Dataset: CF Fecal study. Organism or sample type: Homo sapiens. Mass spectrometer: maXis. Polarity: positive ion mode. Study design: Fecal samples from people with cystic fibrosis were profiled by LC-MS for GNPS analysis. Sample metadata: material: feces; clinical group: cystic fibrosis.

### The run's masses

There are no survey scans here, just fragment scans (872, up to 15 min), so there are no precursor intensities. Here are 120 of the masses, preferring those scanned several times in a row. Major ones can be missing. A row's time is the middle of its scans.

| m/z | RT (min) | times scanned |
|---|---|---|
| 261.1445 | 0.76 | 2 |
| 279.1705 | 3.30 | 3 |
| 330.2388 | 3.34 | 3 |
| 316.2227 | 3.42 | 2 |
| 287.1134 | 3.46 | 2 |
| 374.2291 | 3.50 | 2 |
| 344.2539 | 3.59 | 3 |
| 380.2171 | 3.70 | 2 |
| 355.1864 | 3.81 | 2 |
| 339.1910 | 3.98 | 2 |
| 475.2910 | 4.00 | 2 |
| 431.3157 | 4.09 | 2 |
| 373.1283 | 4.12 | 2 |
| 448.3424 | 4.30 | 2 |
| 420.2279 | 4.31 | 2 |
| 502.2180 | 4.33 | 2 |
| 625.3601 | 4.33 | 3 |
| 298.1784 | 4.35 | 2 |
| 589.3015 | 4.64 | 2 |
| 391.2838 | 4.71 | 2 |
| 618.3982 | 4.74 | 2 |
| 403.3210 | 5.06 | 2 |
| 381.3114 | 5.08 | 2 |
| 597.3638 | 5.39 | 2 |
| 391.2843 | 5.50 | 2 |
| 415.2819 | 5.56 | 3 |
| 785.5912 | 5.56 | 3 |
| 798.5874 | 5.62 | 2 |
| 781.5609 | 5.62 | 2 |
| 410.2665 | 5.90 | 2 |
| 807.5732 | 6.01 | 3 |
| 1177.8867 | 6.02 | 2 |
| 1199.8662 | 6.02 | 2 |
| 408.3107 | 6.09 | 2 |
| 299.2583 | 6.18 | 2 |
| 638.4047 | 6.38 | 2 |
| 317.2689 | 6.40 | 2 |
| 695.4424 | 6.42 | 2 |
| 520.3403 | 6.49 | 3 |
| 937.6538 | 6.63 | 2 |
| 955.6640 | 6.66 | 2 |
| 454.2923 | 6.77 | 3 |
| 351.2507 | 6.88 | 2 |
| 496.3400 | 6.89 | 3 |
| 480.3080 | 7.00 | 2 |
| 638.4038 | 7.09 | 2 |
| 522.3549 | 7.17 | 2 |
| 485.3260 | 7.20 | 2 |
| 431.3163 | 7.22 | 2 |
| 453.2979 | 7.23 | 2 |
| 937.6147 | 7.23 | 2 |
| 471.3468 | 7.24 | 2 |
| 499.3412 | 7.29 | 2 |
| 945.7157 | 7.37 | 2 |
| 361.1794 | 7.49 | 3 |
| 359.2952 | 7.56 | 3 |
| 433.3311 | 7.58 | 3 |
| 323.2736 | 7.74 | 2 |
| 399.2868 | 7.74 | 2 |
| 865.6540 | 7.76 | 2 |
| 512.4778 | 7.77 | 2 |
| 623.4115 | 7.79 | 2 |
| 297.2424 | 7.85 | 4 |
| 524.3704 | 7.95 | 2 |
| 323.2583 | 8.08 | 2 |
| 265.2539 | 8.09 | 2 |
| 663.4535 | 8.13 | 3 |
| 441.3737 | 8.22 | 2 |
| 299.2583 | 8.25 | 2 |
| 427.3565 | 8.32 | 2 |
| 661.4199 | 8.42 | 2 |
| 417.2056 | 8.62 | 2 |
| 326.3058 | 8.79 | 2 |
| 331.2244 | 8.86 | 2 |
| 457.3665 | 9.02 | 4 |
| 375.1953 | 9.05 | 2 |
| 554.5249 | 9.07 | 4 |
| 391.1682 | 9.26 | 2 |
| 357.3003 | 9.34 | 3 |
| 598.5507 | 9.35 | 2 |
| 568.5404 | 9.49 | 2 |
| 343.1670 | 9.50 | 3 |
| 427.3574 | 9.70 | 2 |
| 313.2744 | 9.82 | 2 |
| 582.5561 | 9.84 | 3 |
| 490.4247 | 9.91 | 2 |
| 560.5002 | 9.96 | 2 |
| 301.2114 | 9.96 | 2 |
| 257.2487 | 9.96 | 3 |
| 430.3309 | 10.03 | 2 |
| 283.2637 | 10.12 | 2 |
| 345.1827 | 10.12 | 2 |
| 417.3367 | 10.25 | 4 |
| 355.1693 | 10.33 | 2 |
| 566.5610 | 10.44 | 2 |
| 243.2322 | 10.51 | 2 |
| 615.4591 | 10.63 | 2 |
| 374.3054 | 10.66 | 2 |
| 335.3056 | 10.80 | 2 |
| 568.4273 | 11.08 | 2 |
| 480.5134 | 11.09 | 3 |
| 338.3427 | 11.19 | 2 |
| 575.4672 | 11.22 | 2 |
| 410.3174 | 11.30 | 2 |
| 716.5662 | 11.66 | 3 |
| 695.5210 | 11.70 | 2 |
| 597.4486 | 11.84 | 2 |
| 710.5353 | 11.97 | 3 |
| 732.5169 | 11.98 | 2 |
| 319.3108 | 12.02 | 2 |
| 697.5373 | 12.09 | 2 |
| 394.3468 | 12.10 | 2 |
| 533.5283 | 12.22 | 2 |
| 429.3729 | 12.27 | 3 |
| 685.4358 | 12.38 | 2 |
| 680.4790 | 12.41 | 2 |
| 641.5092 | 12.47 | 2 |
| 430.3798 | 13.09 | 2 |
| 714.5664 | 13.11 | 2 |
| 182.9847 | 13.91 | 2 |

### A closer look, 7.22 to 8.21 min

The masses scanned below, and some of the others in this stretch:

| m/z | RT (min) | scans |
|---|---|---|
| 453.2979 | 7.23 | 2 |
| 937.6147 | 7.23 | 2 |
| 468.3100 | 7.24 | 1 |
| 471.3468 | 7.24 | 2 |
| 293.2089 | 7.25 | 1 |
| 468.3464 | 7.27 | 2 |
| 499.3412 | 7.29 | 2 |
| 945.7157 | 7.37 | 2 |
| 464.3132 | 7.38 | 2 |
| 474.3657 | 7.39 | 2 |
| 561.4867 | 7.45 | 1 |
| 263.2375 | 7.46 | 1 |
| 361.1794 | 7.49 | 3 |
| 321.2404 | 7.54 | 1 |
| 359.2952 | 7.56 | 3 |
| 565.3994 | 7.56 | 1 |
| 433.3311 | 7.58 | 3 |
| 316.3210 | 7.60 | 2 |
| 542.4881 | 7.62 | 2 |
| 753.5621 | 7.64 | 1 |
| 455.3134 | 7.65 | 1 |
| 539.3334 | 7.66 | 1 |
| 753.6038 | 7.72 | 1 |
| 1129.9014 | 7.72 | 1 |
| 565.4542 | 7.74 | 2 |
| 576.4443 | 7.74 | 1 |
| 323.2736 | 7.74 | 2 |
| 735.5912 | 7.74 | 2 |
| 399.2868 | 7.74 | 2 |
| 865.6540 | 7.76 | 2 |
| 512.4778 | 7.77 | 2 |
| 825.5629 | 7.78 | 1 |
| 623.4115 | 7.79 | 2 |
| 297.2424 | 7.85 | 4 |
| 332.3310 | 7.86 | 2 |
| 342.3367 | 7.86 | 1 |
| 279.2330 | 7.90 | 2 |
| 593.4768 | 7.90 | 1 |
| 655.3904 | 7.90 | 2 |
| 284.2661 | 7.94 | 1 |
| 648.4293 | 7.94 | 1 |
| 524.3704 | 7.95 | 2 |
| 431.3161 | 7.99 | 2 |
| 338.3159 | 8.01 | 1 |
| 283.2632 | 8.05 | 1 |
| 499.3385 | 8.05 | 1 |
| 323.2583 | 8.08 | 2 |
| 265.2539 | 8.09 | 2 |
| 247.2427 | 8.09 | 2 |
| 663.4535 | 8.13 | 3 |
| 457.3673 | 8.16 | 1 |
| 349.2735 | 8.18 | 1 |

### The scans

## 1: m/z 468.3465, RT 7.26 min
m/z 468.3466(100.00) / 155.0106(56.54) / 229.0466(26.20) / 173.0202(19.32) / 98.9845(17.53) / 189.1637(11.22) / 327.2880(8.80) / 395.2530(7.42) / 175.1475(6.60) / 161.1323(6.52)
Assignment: Small ions: 161.1323 C12H17+.

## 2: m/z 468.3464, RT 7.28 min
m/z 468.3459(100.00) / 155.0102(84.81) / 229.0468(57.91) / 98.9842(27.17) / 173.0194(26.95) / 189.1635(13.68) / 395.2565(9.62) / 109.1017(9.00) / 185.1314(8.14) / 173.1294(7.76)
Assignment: Small ions: 109.1017 C8H13+.

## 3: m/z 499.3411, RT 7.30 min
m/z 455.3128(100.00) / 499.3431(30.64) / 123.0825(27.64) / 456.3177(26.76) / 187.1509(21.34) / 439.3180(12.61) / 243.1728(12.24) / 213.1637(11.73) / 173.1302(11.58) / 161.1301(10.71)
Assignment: Precursor loses C2H4O2 to 439.3180.

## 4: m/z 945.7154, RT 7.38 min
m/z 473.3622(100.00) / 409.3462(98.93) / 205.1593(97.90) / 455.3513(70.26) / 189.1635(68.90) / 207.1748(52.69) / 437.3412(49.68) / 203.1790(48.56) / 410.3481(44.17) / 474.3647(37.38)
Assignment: Ion formula C60H97O8+; adduct and structure open.
Assigned peaks:
189.1635 C14H21+
203.1790 C15H23+
205.1593 C14H21O+
207.1748 C14H23O+
409.3462 C29H45O+
437.3412 C30H45O2+
455.3513 C30H47O3+
473.3622 C30H49O4+

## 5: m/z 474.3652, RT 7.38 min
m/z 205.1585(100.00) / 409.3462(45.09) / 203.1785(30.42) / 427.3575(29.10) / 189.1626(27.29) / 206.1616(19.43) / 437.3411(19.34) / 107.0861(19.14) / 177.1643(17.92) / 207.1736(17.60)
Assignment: Small ions: 107.0861 C8H11+.

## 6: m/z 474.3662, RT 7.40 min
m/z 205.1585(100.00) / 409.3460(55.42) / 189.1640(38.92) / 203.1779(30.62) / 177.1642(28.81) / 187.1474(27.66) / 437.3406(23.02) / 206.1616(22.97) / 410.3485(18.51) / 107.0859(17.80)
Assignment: Small ions: 107.0859 C8H11+. Tentative formulas, best first: C28H48N3O3+, score 0.13.

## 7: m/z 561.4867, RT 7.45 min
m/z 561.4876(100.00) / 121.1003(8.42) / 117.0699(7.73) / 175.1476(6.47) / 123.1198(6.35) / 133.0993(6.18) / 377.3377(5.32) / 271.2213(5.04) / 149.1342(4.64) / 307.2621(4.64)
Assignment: Best ion formula, uncertain: C36H65O4+.

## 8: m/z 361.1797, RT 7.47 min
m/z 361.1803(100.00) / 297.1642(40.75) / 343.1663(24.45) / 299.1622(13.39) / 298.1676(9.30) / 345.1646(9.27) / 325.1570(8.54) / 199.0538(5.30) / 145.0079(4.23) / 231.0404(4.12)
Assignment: Precursor loses 2 H2O to 325.1570, CH2O2 + H2O to 297.1642. Tentative formulas, best first: C16H29N2O5S+, score 0.50. The first would be C16H28N2O5S as [M+H]+. If C16H29N2O5S+: fragment formulas: 343.1663 C16H27N2O4S+, 325.1570 C16H25N2O3S+, 297.1642 C15H25N2O2S+, 199.0538 C8H11N2O2S+.

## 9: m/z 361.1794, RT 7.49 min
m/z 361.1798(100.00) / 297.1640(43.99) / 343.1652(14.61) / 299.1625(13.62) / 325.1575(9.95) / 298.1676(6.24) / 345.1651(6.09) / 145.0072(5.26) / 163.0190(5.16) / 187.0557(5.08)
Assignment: Precursor loses 2 H2O to 325.1575, CH2O2 + H2O to 297.1640.

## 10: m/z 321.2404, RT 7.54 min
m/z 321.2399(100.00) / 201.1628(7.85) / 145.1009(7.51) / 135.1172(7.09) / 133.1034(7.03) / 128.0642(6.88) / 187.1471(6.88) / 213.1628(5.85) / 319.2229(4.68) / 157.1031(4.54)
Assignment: Best ion formula, uncertain: C18H34NaO3+. This scan alone may not settle the call.

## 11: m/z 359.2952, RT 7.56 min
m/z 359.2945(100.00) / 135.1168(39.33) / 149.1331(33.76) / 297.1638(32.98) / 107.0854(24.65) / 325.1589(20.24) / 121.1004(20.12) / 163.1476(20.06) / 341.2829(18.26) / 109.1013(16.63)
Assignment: Tentatively Lithocholic acid, CC(CCC(=O)O)C1CCC2C3CCC4CC(O)CCC4(C)C3CCC12C (C24H40O3, [M+H-H2O]+). Class: Steroids and steroid derivatives.
Assigned peaks:
107.0854 C8H11+
109.1013 C8H13+
121.1004 C9H13+
135.1168 C10H15+
149.1331 C11H17+
163.1476 C12H19+
341.2829 C24H37O+ (loss of H2O)
359.2945 C24H39O2+ (precursor)
Ranked candidates for C24H40O3 [M+H-H2O]+:
Lithocholic acid, CC(CCC(=O)O)C1CCC2C3CCC4CC(O)CCC4(C)C3CCC12C (50%)
CC(CCC(=O)O)C1CCC2C3CCC4(O)CCCCC4(C)C3CCC12C (4%)
CC(CCC(=O)O)C1CCC2C3CCC4CCCC(O)C4(C)C3CCC12C (4%)
not listed (42%)

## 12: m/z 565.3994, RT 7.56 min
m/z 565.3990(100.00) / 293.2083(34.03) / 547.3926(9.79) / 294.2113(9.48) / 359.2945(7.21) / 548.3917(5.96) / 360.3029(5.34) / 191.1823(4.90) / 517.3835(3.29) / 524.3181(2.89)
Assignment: Tentative formulas, best first: C28H58N2O7P+, score 0.33.

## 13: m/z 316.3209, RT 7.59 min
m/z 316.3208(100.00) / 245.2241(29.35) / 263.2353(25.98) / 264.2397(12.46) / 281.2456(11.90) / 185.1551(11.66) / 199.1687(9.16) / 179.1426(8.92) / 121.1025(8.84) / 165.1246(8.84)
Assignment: Best ion formula, uncertain: C19H42NO2+. This ion alone may not settle the call.

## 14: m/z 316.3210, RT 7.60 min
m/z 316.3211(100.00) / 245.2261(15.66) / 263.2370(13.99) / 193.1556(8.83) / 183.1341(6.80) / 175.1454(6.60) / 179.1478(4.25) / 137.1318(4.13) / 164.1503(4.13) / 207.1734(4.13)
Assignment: Best ion formula, uncertain: C19H42NO2+. This ion alone may not settle the call.

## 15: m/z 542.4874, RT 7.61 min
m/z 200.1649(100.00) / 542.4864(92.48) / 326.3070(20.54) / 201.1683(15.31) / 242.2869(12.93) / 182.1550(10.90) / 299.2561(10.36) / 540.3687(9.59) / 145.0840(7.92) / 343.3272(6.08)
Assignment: Best ion formula, uncertain: C31H64N3O4+.
Assigned peaks:
200.1649 C11H22NO2+
326.3070 C20H40NO2+
542.4864 C31H64N3O4+ (precursor)

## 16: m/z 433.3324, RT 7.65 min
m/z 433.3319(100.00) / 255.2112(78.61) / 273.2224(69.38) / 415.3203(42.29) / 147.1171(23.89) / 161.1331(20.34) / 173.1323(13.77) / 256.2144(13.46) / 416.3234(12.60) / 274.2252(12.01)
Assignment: Ion formula C27H45O4+; adduct and structure open.
Assigned peaks:
147.1171 C11H15+
161.1331 C12H17+
173.1323 C13H17+
255.2112 C19H27+
273.2224 C19H29O+
415.3203 C27H43O3+ (loss of H2O)
433.3319 C27H45O4+ (precursor)

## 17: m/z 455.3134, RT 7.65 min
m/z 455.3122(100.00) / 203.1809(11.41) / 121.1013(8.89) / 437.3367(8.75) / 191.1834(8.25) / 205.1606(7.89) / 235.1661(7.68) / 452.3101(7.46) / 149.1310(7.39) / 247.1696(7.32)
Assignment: Ion formula C27H44NaO4+; adduct and structure open. This ion alone may not settle the call.

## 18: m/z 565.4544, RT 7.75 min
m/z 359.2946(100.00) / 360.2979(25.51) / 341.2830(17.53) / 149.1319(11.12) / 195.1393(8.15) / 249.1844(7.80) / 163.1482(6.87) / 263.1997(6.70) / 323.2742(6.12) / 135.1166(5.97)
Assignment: Small ions: 163.1482 C12H19+, 149.1319 C11H17+, 135.1166 C10H15+.

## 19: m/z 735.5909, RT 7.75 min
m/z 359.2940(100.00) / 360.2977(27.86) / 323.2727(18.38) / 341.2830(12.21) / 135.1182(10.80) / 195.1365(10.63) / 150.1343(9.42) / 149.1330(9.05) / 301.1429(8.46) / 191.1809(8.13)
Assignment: Tentatively CC(CCC(=O)OC1CCC2(C)C(CCC3C2CCC2(C)C(C(C)CCC(=O)O)CCC32)C1)C1CCC2C3CCC4CC(O)CCC4(C)C3CCC12C or a related isomer (C48H78O5, [M+H]+).
Assigned peaks:
149.1330 C11H17+
301.1429 C18H21O4+
323.2727 C24H35+
341.2830 C24H37O+
359.2940 C24H39O2+
Ranked candidates for C48H78O5 [M+H]+:
CC(CCC(=O)OC1CCC2(C)C(CCC3C2CCC2(C)C(C(C)CCC(=O)O)CCC32)C1)C1CCC2C3CCC4CC(O)CCC4(C)C3CCC12C (25%)
CC(CCC(=O)OC(=O)CCC(C)C1CCC2C3CCC4CC(O)CCC4(C)C3CCC12C)C1CCC2C3CCC4CC(O)CCC4(C)C3CCC12C (4%)
not listed (71%)

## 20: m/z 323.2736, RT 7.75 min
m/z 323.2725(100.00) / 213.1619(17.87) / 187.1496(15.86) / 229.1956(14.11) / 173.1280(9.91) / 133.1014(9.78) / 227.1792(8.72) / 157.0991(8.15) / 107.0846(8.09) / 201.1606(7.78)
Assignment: Ion formula C24H35+; adduct and structure open. This ion alone may not settle the call.

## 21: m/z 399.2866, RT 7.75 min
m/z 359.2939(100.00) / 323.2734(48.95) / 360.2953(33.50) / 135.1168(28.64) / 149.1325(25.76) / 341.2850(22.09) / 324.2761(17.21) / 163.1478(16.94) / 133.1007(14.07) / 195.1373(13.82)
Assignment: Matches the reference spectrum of Lithocholic acid. Formula C24H40O3, ion [M+Na]+, structure CC(CCC(=O)O)C1CCC2C3CCC4CC(O)CCC4(C)C3CCC12C. A positional isomer or stereoisomer could give the same spectrum.
Assigned peaks:
133.1007 C10H13+
135.1168 C10H15+
149.1325 C11H17+
163.1478 C12H19+
195.1373 C12H19O2+
323.2734 C24H35+
341.2850 C24H37O+

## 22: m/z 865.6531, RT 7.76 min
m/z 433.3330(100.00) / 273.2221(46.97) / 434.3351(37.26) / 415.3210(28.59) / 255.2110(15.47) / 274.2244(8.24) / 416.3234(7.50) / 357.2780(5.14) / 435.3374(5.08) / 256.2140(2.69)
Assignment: Ion formula C54H89O8+; adduct and structure open.
Assigned peaks:
255.2110 C19H27+
273.2221 C19H29O+
357.2780 C24H37O2+
415.3210 C27H43O3+
433.3330 C27H45O4+

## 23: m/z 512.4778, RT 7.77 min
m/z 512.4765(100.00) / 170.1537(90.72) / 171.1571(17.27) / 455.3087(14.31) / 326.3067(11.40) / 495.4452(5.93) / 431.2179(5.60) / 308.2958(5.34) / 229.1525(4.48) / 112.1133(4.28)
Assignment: Best ion formula, uncertain: C30H62N3O3+.
Assigned peaks:
170.1537 C10H20NO+
308.2958 C20H38NO+
326.3067 C20H40NO2+
512.4765 C30H62N3O3+ (precursor)

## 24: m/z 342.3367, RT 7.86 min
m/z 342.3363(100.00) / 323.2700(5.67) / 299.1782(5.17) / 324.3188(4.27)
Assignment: Best ion formula, uncertain: C21H44NO2+.

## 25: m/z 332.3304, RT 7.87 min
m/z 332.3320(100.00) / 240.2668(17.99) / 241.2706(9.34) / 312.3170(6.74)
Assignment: Ion formula C23H42N+; adduct and structure open.

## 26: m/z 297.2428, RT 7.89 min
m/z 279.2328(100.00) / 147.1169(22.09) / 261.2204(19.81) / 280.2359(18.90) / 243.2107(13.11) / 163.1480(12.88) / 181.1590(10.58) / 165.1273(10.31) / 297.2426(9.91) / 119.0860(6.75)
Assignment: Ion formula C18H33O3+; adduct and structure open.
Assigned peaks:
119.0860 C9H11+
147.1169 C11H15+
163.1480 C12H19+
165.1273 C11H17O+
181.1590 C12H21O+
243.2107 C18H27+ (loss of 3 H2O)
261.2204 C18H29O+ (loss of 2 H2O)
279.2328 C18H31O2+ (loss of H2O)
297.2426 C18H33O3+ (precursor)

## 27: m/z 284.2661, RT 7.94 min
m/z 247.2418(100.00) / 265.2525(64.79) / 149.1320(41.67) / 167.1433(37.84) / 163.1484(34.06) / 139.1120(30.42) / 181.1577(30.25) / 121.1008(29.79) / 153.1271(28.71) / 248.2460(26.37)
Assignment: Not annotated.

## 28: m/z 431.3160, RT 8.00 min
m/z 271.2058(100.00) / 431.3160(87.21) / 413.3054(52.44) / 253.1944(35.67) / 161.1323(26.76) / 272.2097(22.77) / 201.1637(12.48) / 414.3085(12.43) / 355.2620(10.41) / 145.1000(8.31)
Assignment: C27H43O4+; most likely C27H42O4 as [M+H]+. No structure assigned.
Assigned peaks:
161.1323 C12H17+
201.1637 C15H21+
253.1944 C19H25+
271.2058 C19H27O+
355.2620 C24H35O2+ (loss of C3H8O2)
413.3054 C27H41O3+ (loss of H2O)
431.3160 C27H43O4+ (precursor)

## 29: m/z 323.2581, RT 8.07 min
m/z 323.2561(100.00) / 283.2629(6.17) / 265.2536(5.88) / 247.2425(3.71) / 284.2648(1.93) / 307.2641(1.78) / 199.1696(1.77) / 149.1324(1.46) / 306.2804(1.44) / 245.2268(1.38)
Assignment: Best ion formula, uncertain: C18H36NaO3+.
Assigned peaks:
149.1324 C11H17+
199.1696 C12H23O2+
245.2268 C18H29+
247.2425 C18H31+
265.2536 C18H33O+
283.2629 C18H35O2+ (loss of HNaO)
323.2561 C18H36NaO3+ (precursor)

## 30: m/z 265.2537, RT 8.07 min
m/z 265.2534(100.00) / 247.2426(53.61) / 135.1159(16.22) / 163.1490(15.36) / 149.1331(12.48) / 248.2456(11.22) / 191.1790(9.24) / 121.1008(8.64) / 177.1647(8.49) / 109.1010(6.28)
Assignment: Ion formula C18H33O+; adduct and structure open.
Assigned peaks:
109.1010 C8H13+
121.1008 C9H13+
135.1159 C10H15+
149.1331 C11H17+
163.1490 C12H19+
177.1647 C13H21+ (loss of C5H12O)
191.1790 C14H23+ (loss of C4H10O)
247.2426 C18H31+ (loss of H2O)
265.2534 C18H33O+ (precursor)

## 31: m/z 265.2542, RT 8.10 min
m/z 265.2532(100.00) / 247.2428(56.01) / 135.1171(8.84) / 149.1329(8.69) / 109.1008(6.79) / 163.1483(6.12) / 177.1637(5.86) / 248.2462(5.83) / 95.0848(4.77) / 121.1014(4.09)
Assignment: Ion formula C18H33O+; adduct and structure open. Class: Fatty Acyls.
Assigned peaks:
95.0848 C7H11+
109.1008 C8H13+
121.1014 C9H13+
135.1171 C10H15+
149.1329 C11H17+
163.1483 C12H19+
177.1637 C13H21+ (loss of C5H12O)
247.2428 C18H31+ (loss of H2O)
265.2532 C18H33O+ (precursor)

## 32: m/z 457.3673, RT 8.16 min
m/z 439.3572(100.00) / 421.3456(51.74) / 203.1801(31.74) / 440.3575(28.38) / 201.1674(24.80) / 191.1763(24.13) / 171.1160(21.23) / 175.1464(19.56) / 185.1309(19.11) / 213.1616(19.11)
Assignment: Ion formula C30H49O3+; adduct and structure open.
Assigned peaks:
171.1160 C13H15+
203.1801 C15H23+
421.3456 C30H45O+ (loss of 2 H2O)
439.3572 C30H47O2+ (loss of H2O)

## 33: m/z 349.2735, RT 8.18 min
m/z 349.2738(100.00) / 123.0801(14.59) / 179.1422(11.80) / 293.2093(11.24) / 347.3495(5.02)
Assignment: Ion formula C22H37O3+; adduct and structure open.
Assigned peaks:
123.0801 C8H11O+
179.1422 C12H19O+
293.2093 C18H29O3+ (loss of C4H8)
349.2738 C22H37O3+ (precursor)
Ranked candidates for C22H36O3 [M+H]+:
CCCC=Cc1oc(CCCCCCCCCCC(=O)O)c(C)c1C (13%)
not listed (87%)

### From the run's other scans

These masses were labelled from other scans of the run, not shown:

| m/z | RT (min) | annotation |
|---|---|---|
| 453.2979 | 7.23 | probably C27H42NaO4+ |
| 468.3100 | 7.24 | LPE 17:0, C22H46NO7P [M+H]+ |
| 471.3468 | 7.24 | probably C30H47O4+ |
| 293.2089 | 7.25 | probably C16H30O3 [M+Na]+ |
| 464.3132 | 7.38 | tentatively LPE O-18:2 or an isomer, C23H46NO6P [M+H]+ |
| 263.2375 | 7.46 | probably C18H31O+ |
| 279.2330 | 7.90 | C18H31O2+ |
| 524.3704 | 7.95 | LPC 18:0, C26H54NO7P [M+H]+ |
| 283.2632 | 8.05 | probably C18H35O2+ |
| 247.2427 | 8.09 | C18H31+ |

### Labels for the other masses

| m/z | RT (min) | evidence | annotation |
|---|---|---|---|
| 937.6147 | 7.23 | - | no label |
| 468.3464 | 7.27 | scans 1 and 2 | no label |
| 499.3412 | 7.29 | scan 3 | no label |
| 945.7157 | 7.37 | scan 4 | C60H97O8+ |
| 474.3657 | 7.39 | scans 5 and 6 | no label |
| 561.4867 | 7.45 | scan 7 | tentatively C36H65O4+ |
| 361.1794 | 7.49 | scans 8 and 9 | no label |
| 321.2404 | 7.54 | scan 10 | tentatively C18H34NaO3+ |
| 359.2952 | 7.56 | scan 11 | tentatively Lithocholic acid, C24H40O3 [M+H-H2O]+ |
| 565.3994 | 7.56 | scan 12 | no label |
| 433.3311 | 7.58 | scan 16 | C27H45O4+ |
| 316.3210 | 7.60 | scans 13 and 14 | tentatively C19H42NO2+ |
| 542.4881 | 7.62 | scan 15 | tentatively C31H64N3O4+ |
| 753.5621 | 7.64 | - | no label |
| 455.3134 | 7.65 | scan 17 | probably C27H44NaO4+ |
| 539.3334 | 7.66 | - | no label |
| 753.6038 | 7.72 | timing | probably [2M+H]+ of the molecule that gives 399.2868 (putatively Lithocholic acid) |
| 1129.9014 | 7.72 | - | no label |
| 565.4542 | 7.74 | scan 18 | no label |
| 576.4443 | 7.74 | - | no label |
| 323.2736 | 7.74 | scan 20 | probably C24H35+ |
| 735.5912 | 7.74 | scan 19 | tentatively CC(CCC(=O)OC1CCC2(C)C(CCC3C2CCC2(C)C(C(C)CCC(=O)O)CCC32)C1)C1CCC2C3CCC4CC(O)CCC4(C)C3CCC12C or an isomer, C48H78O5 [M+H]+ |
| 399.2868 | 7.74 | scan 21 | putatively Lithocholic acid, C24H40O3 [M+Na]+ |
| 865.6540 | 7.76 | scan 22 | C54H89O8+ |
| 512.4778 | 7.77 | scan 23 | tentatively C30H62N3O3+ |
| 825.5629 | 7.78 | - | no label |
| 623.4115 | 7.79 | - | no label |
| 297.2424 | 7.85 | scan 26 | C18H33O3+ |
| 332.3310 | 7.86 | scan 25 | probably C23H42N+ |
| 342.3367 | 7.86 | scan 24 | tentatively C21H44NO2+ |
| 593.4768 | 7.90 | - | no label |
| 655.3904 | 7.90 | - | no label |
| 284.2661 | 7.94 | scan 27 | no label |
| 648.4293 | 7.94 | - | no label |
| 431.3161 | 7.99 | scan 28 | probably C27H42O4 [M+H]+ |
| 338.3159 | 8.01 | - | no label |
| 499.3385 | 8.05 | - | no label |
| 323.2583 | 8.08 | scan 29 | tentatively C18H36NaO3+ |
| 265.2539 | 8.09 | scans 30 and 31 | C18H33O+ |
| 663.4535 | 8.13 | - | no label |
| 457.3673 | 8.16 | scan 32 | C30H49O3+ |
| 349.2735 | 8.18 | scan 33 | C22H37O3+ |

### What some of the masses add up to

- At 7.74 min, 2 masses probably come from one molecule, putatively Lithocholic acid (C24H40O3): 399.2868 [M+Na]+ and 753.6038 [2M+H]+.